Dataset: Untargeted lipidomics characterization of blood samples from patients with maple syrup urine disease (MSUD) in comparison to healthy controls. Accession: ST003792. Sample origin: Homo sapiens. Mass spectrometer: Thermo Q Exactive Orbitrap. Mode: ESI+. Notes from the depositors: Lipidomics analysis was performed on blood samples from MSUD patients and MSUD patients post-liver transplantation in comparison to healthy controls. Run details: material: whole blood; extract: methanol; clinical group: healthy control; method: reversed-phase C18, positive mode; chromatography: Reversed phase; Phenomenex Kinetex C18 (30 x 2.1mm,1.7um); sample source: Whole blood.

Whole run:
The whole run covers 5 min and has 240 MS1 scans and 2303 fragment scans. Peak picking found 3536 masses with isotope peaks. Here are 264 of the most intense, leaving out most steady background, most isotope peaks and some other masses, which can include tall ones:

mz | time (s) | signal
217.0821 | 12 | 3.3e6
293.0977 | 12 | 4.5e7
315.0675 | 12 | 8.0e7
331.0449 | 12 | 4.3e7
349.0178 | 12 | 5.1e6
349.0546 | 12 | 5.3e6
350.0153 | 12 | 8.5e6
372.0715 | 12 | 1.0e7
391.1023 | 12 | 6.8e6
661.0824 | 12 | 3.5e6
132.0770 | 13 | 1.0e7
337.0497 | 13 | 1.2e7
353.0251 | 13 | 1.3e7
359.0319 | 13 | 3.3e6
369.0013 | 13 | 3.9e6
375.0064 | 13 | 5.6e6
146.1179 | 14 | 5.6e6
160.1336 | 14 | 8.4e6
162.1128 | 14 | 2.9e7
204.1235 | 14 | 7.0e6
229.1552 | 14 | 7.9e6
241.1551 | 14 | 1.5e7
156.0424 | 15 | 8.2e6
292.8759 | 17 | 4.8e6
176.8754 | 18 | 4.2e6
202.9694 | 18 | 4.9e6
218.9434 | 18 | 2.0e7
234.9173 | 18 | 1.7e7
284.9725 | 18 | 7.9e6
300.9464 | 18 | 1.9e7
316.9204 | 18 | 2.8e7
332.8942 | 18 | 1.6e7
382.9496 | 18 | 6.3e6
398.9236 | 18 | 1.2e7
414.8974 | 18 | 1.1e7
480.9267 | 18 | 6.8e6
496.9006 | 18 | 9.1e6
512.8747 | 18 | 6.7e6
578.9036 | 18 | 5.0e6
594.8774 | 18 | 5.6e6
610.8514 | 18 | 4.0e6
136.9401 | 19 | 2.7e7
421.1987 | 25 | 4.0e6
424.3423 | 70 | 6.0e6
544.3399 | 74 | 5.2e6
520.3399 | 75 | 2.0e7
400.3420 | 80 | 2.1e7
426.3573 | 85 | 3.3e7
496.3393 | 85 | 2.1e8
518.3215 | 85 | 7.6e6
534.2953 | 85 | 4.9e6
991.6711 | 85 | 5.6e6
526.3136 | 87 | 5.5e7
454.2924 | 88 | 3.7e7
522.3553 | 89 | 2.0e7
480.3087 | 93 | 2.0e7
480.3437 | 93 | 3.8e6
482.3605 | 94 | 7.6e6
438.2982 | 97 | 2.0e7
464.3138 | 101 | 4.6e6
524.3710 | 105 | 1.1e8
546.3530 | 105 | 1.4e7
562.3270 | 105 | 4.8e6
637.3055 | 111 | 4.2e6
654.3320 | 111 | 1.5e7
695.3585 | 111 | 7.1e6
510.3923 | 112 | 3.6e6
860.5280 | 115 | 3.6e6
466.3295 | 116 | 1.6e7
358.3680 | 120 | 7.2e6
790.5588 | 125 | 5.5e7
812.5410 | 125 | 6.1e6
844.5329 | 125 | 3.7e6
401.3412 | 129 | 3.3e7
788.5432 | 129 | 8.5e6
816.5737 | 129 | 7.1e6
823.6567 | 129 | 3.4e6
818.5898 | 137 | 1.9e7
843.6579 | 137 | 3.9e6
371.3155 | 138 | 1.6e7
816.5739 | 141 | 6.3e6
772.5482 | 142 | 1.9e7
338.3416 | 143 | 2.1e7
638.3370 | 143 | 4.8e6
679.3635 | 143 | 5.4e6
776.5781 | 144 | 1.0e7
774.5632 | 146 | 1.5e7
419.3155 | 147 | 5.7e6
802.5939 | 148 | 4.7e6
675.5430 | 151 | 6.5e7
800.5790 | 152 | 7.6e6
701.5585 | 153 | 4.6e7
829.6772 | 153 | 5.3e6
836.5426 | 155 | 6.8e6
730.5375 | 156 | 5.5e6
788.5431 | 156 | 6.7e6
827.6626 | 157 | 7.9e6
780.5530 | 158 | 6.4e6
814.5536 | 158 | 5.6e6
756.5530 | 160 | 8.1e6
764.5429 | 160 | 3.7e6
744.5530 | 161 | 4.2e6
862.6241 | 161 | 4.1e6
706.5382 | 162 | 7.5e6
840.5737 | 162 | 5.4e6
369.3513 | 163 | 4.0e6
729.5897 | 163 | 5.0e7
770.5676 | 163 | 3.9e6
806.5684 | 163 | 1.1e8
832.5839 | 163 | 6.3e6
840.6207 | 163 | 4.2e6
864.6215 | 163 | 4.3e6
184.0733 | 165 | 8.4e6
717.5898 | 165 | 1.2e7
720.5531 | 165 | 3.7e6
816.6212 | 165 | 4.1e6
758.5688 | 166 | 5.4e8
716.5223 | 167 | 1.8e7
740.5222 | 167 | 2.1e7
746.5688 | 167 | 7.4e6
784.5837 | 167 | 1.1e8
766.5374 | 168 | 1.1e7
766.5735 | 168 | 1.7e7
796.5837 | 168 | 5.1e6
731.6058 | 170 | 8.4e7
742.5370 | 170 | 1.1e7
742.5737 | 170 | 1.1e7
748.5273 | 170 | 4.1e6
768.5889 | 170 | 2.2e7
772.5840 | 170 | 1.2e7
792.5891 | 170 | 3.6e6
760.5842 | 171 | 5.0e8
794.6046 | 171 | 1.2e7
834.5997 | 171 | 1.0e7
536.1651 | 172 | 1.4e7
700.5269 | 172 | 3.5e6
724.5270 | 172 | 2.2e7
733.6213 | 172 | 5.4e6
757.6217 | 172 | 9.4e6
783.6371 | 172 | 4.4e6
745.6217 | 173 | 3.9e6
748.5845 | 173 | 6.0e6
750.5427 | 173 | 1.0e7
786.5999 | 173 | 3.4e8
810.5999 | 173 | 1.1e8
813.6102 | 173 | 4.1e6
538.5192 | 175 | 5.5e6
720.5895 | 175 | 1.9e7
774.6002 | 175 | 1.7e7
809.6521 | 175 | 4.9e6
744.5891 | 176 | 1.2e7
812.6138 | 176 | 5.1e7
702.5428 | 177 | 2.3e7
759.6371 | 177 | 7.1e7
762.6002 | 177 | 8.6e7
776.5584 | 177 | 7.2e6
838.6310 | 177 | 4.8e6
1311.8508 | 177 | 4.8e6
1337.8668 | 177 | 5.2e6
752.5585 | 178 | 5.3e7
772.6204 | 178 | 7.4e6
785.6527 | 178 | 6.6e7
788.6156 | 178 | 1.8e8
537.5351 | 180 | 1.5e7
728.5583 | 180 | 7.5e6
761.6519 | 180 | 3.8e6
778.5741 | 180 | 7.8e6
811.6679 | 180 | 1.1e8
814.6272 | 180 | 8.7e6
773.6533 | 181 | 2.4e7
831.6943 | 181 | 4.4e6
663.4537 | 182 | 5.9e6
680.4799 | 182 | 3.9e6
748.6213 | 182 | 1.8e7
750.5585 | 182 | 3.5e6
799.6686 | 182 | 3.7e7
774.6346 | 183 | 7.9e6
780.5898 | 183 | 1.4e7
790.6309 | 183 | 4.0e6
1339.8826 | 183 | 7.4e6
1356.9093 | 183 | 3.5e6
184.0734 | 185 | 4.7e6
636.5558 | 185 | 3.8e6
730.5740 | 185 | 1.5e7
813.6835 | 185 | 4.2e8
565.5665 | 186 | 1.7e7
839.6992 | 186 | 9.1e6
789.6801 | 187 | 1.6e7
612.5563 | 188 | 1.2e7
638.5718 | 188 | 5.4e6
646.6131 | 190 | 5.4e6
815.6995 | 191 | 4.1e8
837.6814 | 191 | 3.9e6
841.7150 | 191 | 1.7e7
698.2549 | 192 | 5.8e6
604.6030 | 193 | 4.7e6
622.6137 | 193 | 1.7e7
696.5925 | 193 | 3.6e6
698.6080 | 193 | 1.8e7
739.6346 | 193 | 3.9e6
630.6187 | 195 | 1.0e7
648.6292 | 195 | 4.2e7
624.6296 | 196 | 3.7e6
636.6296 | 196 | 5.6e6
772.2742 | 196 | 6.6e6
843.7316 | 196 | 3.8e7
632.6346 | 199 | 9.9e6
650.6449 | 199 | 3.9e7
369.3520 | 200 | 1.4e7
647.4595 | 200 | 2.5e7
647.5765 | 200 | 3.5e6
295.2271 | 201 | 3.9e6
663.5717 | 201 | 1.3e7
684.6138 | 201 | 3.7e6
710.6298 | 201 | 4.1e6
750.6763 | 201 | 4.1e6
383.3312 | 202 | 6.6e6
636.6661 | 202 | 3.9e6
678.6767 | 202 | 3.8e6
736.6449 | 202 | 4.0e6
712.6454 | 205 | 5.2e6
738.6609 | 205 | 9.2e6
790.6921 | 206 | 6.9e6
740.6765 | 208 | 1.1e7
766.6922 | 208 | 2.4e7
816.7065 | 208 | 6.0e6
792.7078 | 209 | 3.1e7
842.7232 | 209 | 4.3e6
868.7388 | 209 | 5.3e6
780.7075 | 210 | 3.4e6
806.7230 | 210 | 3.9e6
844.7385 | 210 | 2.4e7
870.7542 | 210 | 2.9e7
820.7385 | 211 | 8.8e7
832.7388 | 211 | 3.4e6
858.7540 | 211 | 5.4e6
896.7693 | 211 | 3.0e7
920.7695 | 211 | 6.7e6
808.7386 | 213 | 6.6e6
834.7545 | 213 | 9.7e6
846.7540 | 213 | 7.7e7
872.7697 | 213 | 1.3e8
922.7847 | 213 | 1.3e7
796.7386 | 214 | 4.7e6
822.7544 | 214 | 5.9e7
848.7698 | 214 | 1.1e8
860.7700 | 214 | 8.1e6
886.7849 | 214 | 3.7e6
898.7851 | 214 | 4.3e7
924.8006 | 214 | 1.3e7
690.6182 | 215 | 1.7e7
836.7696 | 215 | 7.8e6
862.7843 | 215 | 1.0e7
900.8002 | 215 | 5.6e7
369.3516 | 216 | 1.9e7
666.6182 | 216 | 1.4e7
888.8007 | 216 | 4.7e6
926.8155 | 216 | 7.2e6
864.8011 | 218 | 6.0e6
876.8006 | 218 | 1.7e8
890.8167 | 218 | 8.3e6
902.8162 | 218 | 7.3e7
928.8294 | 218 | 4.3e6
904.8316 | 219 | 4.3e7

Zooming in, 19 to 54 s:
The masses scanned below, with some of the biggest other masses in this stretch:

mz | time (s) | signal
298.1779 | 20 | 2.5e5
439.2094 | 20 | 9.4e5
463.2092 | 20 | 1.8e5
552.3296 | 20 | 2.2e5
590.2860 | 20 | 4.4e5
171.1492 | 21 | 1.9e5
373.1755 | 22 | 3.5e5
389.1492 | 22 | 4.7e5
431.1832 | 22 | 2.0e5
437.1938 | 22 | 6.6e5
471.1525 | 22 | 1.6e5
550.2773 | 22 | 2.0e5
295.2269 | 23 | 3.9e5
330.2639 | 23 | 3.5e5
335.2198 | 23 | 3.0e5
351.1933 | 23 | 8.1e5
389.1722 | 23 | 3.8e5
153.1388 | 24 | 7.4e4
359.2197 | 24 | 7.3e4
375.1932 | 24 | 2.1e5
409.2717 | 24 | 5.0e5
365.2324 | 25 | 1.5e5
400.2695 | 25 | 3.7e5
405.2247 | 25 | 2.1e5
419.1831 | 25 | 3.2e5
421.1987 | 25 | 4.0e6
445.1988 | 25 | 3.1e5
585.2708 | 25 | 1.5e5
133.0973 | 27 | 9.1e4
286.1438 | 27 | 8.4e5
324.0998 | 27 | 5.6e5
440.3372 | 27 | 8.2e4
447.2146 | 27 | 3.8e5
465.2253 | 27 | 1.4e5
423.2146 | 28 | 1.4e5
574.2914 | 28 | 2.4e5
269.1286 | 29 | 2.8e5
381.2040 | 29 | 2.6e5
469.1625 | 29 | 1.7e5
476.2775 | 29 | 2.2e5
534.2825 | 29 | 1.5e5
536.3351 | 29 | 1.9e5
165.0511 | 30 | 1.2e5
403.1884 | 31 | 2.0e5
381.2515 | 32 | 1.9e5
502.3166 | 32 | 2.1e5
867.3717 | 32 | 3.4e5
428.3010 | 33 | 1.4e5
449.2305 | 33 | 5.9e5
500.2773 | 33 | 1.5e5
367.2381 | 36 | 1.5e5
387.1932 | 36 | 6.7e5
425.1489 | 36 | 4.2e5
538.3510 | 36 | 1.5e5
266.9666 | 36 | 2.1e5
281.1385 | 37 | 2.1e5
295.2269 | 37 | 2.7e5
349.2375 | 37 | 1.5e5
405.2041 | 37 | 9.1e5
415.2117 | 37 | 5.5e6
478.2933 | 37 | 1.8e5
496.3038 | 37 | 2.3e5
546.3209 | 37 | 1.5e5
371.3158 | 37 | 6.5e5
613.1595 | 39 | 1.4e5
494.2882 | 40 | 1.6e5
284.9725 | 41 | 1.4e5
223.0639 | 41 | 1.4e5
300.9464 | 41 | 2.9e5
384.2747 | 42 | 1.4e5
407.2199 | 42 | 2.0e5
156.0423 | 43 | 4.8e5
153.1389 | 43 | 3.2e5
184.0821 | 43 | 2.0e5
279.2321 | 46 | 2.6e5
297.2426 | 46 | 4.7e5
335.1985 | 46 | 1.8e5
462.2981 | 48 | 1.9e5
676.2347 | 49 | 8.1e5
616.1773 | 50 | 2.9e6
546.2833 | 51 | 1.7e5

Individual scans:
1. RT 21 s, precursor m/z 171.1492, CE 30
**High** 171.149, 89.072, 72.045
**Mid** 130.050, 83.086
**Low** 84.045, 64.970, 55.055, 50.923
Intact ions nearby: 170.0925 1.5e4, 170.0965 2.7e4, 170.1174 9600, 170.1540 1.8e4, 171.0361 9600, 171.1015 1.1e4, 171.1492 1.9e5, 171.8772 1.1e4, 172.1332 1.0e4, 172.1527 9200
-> C9H19N2O+; most likely C9H18N2O as [M+H]+. No structure assigned. Confidence 0.89.
Annotated peaks:
- 55.055 = C4H7+
- 72.045 = C3H6NO+ (C6H13N lost)
- 83.086 = C6H11+ (C3H8N2O lost)
- 84.045 = C4H6NO+ (C5H13N lost)
- 89.072 = C3H9N2O+ (C6H10 lost)
- 171.149 = C9H19N2O+ (precursor)
Possible structures for C9H18N2O [M+H]+ (probability):
- 3-Cyclohexyl-1,1-dimethylurea, CN(C)C(=O)NC1CCCCC1 (28%)
- other (72%)

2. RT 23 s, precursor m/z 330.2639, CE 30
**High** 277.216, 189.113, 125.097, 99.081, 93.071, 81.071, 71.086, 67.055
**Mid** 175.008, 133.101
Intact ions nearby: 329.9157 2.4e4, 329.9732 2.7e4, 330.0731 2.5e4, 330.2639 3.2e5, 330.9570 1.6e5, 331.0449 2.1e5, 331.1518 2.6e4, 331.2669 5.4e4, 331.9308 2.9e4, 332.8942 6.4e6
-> Composition C18H36NO4+; not identified further. Confidence 0.97.
Annotated peaks:
- 67.055 = C5H7+
- 71.086 = C5H11+
- 81.071 = C6H9+
- 93.071 = C7H9+
- 99.081 = C6H11O+
- 125.097 = C8H13O+
- 133.101 = C10H13+
- 189.113 = C9H17O4+

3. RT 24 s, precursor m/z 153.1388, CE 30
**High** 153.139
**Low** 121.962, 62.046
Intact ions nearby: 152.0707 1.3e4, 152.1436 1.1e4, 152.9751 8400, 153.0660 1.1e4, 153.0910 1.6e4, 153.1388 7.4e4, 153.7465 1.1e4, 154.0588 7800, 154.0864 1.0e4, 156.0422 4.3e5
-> Composition C9H17N2+; not identified further. A better scan would help confirm this.

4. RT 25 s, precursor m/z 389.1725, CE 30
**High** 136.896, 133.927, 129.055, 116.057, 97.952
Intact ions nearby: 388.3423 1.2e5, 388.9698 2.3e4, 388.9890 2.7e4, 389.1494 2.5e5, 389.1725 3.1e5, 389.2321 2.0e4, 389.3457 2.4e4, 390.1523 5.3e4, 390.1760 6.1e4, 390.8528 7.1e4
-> Tentative composition C20H30KO5+. Much of the strong signal is not assigned to this ion. The spectrum may be mixed.

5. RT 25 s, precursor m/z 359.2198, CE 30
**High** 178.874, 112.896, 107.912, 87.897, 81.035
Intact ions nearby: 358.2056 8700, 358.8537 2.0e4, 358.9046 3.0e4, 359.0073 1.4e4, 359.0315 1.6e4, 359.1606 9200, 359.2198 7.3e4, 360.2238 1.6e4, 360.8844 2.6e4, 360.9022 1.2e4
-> Tentative composition C20H32NaO4+. Much of the strong signal is not assigned to this ion. The spectrum may be mixed.

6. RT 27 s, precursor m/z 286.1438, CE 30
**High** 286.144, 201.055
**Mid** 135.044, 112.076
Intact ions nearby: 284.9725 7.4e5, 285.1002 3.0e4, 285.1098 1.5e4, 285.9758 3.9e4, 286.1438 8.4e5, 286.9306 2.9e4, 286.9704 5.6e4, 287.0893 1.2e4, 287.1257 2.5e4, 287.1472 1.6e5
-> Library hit: Piperine; C17H19NO3; [M+H]+; O=C(C=CC=Cc1ccc2c(c1)OCO2)N1CCCCC1. Compound class: Alkaloids and derivatives.
Annotated peaks:
- 112.076 = C6H10NO+
- 135.044 = C8H7O2+
- 286.144 = C17H20NO3+ (precursor)

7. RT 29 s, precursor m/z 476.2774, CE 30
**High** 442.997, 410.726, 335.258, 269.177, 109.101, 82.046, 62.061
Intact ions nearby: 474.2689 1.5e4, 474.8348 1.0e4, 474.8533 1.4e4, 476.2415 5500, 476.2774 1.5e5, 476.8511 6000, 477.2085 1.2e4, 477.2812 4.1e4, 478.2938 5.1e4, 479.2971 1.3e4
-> lysophosphatidylethanolamine; LPE 18:3; C23H42NO7P; [M+H]+.
Annotated peaks:
- 62.061 = C2H8NO+
- 109.101 = C8H13+
- 269.177 = C15H25O4+

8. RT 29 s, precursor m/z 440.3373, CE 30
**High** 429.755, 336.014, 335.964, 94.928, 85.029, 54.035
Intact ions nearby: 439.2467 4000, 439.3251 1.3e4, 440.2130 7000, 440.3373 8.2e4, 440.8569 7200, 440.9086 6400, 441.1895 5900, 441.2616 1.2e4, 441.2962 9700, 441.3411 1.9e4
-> Tentative composition C25H46NO5+. Much of the strong signal is not assigned to this ion.

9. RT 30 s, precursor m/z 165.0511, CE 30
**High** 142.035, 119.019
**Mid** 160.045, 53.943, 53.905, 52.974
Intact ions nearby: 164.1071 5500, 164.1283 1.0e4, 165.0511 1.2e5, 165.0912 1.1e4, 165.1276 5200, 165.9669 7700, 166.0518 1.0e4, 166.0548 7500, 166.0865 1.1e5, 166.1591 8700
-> Probably not a sample metabolite as such: magnesium adduct ion, MgC6H9N2O2+. Confidence 0.76.

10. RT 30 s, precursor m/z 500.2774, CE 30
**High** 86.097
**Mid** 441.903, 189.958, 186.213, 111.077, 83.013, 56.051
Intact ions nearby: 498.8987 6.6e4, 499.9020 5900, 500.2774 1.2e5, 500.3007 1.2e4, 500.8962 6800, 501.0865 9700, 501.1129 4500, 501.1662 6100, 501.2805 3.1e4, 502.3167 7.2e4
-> Not annotated.

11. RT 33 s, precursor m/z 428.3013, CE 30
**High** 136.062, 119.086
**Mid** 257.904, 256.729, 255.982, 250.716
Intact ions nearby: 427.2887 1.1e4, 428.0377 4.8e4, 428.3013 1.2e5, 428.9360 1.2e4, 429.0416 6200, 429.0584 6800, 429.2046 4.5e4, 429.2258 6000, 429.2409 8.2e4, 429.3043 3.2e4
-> Ranked ion formulas (unconfirmed): C23H42NO6+ 0.22.

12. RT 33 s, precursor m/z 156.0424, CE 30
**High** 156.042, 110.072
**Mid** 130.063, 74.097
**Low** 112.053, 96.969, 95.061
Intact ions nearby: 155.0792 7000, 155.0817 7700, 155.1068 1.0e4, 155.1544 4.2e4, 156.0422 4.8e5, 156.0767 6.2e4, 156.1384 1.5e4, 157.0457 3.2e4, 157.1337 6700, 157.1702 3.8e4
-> No annotation.

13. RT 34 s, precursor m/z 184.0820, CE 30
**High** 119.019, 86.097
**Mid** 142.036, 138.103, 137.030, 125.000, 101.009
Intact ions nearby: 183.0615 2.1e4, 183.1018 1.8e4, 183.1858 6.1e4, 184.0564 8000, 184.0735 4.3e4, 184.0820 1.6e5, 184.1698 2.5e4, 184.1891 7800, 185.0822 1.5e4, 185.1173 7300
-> Neutral losses: C3H6 to 142.036.

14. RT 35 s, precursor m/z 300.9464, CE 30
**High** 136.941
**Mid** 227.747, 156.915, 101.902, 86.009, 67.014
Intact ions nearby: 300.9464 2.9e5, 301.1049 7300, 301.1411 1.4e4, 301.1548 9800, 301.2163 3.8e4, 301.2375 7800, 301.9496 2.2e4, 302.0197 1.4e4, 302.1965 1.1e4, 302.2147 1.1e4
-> Likely inorganic or metal-containing ion. Confidence 0.65.

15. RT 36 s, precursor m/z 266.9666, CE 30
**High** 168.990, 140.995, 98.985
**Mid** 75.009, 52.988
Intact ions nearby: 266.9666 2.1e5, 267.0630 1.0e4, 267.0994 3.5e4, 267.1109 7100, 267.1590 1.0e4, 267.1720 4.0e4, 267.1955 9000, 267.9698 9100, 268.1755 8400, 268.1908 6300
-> [M+H]+ of C3H8O10P2; best candidate, uncertain: 2,3-Bisphosphoglyceric acid, O=C(O)C(COP(=O)(O)O)OP(=O)(O)O. Confidence 0.65. Likely class: Organic phosphonic acids and derivatives.
Annotated peaks:
- 75.009 = C2H3O3+
- 98.985 = H4O4P+
- 140.995 = C2H6O5P+
- 168.990 = C3H6O6P+ (H3PO4 lost)
Possible structures for C3H8O10P2 [M+H]+ (probability):
- 2,3-Bisphosphoglyceric acid, O=C(O)C(COP(=O)(O)O)OP(=O)(O)O (65%)
- 1,3-Bisphosphoglyceric acid, O=C(OP(=O)(O)O)C(O)COP(=O)(O)O (9%)
- (1,2-dihydroxy-3-oxo-3-phosphonooxypropyl)phosphonic acid, O=C(OP(=O)(O)O)C(O)C(O)P(=O)(O)O (3%)
- other (23%)

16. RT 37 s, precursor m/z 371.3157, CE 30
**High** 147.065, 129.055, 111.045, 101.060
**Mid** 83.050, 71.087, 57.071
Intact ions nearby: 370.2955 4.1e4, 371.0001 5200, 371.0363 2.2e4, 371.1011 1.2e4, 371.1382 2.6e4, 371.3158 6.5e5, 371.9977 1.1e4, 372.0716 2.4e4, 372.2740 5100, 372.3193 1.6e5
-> Neutral formula C22H42O4 ([M+H]+); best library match Di(2-ethylhexyl) adipate, SMILES CCCCC(CC)COC(=O)CCCCC(=O)OCC(CC)CCCC. Belongs to Lipids and lipid-like molecules / Fatty Acyls.
Annotated peaks:
- 57.071 = C4H9+
- 71.087 = C5H11+
- 83.050 = C5H7O+
- 101.060 = C5H9O2+
- 111.045 = C6H7O2+
- 129.055 = C6H9O3+
- 147.065 = C6H11O4+

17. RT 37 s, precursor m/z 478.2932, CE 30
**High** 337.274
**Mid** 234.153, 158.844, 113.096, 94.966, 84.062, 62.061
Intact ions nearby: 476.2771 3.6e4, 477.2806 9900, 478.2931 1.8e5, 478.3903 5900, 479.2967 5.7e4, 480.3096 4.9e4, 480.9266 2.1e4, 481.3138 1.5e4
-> Fragments are those of a lysophosphatidylethanolamine. Mass fits LPE 18:2, C23H44NO7P, as [M+H]+.
Annotated peaks:
- 62.061 = C2H8NO+

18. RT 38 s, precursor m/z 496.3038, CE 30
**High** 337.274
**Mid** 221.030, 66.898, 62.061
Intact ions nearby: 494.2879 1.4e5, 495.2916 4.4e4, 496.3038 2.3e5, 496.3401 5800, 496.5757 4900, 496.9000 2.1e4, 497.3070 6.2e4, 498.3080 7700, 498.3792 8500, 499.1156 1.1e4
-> Tentative composition C23H47NO8P+. Another ion of the same compound would help confirm this.

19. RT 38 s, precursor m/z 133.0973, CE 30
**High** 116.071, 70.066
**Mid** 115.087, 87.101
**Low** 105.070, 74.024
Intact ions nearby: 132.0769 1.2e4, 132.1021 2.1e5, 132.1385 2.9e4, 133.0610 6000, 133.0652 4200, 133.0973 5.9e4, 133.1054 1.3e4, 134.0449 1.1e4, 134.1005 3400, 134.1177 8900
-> Composition C5H13N2O2+; not identified further. Confidence 1.00.
Annotated peaks:
- 70.066 = C4H8N+ (CH5NO2 lost)
- 74.024 = C2H4NO2+ (C3H9N lost)
- 115.087 = C5H11N2O+ (H2O lost)
- 116.071 = C5H10NO2+ (NH3 lost)
Possible structures for C5H12N2O2 [M+H]+ (probability):
- Ornithine, NCCCC(N)C(=O)O (7%)
- 2,4-diaminopentanoic acid, CC(N)CC(N)C(=O)O (6%)
- other (87%)

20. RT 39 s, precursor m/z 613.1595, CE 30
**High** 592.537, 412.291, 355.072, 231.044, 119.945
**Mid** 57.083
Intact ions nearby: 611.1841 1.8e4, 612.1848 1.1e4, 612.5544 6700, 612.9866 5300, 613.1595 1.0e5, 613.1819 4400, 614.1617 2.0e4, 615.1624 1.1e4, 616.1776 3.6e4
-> Tentative composition C21H34NaO19+.

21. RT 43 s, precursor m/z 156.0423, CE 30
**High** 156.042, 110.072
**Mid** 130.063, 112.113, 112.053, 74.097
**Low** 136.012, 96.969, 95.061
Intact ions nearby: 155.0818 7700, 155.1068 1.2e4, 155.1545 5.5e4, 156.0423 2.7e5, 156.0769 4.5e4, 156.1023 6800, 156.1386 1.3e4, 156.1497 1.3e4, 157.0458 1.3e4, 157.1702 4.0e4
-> Neutral losses: CO2 to 112.053.

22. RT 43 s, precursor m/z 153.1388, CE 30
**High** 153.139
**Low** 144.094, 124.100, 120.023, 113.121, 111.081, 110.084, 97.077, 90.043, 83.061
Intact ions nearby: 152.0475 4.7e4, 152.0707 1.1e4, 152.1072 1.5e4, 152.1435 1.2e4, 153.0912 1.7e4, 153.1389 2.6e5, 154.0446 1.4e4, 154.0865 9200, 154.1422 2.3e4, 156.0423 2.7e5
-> Composition C9H17N2+; not identified further. Confidence 0.99.
Annotated peaks:
- 83.061 = C4H7N2+ (C5H10 lost)
- 97.077 = C5H9N2+ (C4H8 lost)
- 153.139 = C9H17N2+ (precursor)

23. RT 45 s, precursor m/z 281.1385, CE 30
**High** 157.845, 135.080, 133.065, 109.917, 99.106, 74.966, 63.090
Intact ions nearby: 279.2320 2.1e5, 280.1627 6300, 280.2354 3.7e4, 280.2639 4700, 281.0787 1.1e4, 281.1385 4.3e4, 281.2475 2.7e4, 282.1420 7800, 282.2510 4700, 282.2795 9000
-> Composition C15H21O5+; not identified further. A better scan would help confirm this. Much of the strong signal is not assigned to this ion. The spectrum may be mixed.

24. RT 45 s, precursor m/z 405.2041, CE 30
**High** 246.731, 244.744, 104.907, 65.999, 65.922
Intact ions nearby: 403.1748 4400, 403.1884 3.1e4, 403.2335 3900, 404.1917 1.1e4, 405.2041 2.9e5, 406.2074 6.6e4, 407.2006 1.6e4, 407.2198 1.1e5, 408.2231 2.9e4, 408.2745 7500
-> Tentative composition C21H34KO5+. Another ion of the same compound would help confirm this. Much of the strong signal is not assigned to this ion.

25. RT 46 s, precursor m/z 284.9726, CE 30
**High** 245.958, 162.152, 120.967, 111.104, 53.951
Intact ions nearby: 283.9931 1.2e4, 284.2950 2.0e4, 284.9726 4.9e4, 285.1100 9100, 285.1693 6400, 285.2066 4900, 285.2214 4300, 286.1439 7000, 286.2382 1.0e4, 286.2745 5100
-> Likely inorganic or metal-containing ion. Confidence 0.65.

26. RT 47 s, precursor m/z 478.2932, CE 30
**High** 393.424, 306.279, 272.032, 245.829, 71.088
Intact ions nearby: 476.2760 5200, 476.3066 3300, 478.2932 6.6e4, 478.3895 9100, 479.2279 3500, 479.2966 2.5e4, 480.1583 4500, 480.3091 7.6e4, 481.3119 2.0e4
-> Tentative composition C23H45NO7P+. Much of the strong signal is not assigned to this ion.

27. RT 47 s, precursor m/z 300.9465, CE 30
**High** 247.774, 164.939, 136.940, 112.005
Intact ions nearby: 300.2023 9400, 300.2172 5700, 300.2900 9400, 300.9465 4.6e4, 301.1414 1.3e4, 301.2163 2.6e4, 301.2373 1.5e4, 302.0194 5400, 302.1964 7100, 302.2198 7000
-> Likely inorganic or metal-containing ion. Confidence 0.65. The spectrum may be mixed.

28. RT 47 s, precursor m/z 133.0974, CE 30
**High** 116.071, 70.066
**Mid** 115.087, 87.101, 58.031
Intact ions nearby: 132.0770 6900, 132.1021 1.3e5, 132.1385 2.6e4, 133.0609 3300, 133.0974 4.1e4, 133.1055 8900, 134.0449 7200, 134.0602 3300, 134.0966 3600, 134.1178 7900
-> Likely Ornithine, NCCCC(N)C(=O)O (C5H12N2O2, [M+H]+). Confidence 0.82. Likely class: Carboxylic acids and derivatives.
Annotated peaks:
- 70.066 = C4H8N+ (CH5NO2 lost)
- 115.087 = C5H11N2O+ (H2O lost)
- 116.071 = C5H10NO2+ (NH3 lost)
Possible structures for C5H12N2O2 [M+H]+ (probability):
- Ornithine, NCCCC(N)C(=O)O (82%)
- other (18%)

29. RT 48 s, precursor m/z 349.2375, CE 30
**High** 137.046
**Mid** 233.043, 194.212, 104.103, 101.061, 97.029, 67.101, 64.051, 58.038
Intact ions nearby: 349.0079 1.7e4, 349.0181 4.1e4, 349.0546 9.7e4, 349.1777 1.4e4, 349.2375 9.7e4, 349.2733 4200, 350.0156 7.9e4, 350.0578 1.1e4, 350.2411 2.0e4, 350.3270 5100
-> Unknown. The spectrum may be mixed.

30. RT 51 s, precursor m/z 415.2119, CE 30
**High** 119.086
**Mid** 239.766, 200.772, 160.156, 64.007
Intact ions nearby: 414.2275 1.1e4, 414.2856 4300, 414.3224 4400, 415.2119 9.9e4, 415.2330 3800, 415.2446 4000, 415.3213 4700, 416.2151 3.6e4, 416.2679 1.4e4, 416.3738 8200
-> Tentative composition C24H31O6+. Confidence 0.52.
Annotated peaks:
- 119.086 = C9H11+

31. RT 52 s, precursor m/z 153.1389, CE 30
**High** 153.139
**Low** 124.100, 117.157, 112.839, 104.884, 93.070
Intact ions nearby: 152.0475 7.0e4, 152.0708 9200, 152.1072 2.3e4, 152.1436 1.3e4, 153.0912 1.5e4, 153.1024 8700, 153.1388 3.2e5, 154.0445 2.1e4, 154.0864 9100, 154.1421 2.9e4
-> Composition C9H17N2+; not identified further.

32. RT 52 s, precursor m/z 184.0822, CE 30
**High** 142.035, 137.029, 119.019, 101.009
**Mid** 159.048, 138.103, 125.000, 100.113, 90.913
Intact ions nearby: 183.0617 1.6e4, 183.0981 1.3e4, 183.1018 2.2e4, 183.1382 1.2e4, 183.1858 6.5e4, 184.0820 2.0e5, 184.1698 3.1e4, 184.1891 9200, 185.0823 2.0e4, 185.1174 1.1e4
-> Neutral losses: C3H6 to 142.035.

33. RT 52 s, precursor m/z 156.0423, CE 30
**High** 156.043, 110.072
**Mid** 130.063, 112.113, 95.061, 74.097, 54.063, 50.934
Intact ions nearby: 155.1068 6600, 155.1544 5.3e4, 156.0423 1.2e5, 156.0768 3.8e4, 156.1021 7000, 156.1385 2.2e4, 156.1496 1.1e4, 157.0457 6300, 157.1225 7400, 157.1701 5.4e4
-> Unassigned.

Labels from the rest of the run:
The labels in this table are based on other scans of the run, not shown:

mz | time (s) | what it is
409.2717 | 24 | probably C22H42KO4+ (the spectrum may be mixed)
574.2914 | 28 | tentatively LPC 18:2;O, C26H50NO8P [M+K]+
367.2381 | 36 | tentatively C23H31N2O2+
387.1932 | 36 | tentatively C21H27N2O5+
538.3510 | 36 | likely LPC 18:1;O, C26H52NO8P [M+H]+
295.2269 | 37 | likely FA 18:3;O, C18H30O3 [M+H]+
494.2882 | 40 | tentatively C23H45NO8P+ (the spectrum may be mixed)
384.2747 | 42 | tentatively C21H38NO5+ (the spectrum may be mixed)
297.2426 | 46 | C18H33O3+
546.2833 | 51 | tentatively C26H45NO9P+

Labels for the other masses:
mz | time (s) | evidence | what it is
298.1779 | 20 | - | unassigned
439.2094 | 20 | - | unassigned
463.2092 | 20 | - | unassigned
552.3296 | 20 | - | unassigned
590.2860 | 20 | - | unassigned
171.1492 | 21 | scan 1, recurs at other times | probably C9H18N2O [M+H]+ (perhaps background, or a peak's tail)
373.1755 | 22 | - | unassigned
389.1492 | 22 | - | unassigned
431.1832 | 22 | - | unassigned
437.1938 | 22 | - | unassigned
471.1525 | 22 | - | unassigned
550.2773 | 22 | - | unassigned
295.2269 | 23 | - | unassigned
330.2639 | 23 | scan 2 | C18H36NO4+, which with 335.2198 and 351.1933 fits [M+NH4]+ of C18H32O4
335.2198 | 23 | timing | probably [M+Na]+ of the molecule that gives 330.2639 (C18H32O4)
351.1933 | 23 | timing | probably [M+K]+ of the molecule that gives 330.2639 (C18H32O4)
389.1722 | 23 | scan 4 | tentatively C20H30KO5+ (the spectrum may be mixed)
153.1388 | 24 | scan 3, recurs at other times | probably C9H17N2+ (perhaps background, or a peak's tail)
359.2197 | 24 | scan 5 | tentatively C20H32NaO4+ (the spectrum may be mixed)
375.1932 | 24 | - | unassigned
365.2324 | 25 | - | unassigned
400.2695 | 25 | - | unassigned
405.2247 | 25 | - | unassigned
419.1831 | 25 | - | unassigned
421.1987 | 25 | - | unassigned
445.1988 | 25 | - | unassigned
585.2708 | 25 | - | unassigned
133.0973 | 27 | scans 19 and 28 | likely Ornithine, C5H12N2O2 [M+H]+
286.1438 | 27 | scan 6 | putatively Piperine, C17H19NO3 [M+H]+
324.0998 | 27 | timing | probably [M+K]+ of the molecule that gives 286.1438 (putatively Piperine)
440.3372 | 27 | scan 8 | tentatively C25H46NO5+ (the spectrum may be mixed)
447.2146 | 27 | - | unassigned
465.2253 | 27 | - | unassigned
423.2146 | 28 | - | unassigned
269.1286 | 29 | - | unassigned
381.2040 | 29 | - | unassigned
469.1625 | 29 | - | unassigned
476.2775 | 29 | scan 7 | LPE 18:3, C23H42NO7P [M+H]+
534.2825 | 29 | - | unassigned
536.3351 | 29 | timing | probably [M+H]+ of the molecule that gives 574.2914 (tentatively LPC 18:2;O)
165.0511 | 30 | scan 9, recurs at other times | probably a magnesium adduct ion (perhaps background, or a peak's tail)
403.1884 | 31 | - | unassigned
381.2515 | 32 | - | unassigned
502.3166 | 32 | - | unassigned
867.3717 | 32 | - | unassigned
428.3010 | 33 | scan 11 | unassigned
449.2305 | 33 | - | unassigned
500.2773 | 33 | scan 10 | unassigned
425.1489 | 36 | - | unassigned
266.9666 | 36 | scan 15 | tentatively 2,3-Bisphosphoglyceric acid, C3H8O10P2 [M+H]+
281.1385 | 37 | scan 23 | probably C15H21O5+ (the spectrum may be mixed)
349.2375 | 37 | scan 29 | unassigned
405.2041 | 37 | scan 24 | tentatively C21H34KO5+ (the spectrum may be mixed)
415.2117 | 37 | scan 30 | tentatively C24H31O6+
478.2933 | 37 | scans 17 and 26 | LPE 18:2, C23H44NO7P [M+H]+
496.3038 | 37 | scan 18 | tentatively C23H47NO8P+
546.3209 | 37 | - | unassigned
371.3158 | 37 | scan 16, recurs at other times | putatively Di(2-ethylhexyl) adipate, C22H42O4 [M+H]+, usually a lab contaminant (perhaps background, or a peak's tail)
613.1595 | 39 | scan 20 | tentatively C21H34NaO19+
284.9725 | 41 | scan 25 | probably an inorganic or metal-containing ion
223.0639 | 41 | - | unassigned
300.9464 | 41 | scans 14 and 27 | probably an inorganic or metal-containing ion
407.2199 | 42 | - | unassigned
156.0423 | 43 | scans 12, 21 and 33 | unassigned
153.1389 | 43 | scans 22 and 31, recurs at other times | C9H17N2+ (perhaps background, or a peak's tail)
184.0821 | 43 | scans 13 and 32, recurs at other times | unassigned (perhaps background, or a peak's tail)
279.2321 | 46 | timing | probably [M+H-H2O]+ of the molecule that gives 297.2426 (C18H32O3)
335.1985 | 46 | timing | probably [M+K]+ of the molecule that gives 297.2426 (C18H32O3)
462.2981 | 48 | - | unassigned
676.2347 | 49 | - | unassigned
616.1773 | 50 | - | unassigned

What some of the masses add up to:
- At 23 s, 3 masses probably come from one molecule, C18H32O4: 330.2639 [M+NH4]+, 335.2198 [M+Na]+ and 351.1933 [M+K]+.
- At 27 s, 2 masses probably come from one molecule, putatively Piperine (C17H19NO3): 286.1438 [M+H]+ and 324.0998 [M+K]+.
- At 28 s, 2 masses probably come from one molecule, tentatively LPC 18:2;O (C26H50NO8P): 574.2914 [M+K]+ and 536.3351 [M+H]+.
- At 46 s, 3 masses probably come from one molecule, C18H32O3: 297.2426 [M+H]+, 335.1985 [M+K]+ and 279.2321 [M+H-H2O]+.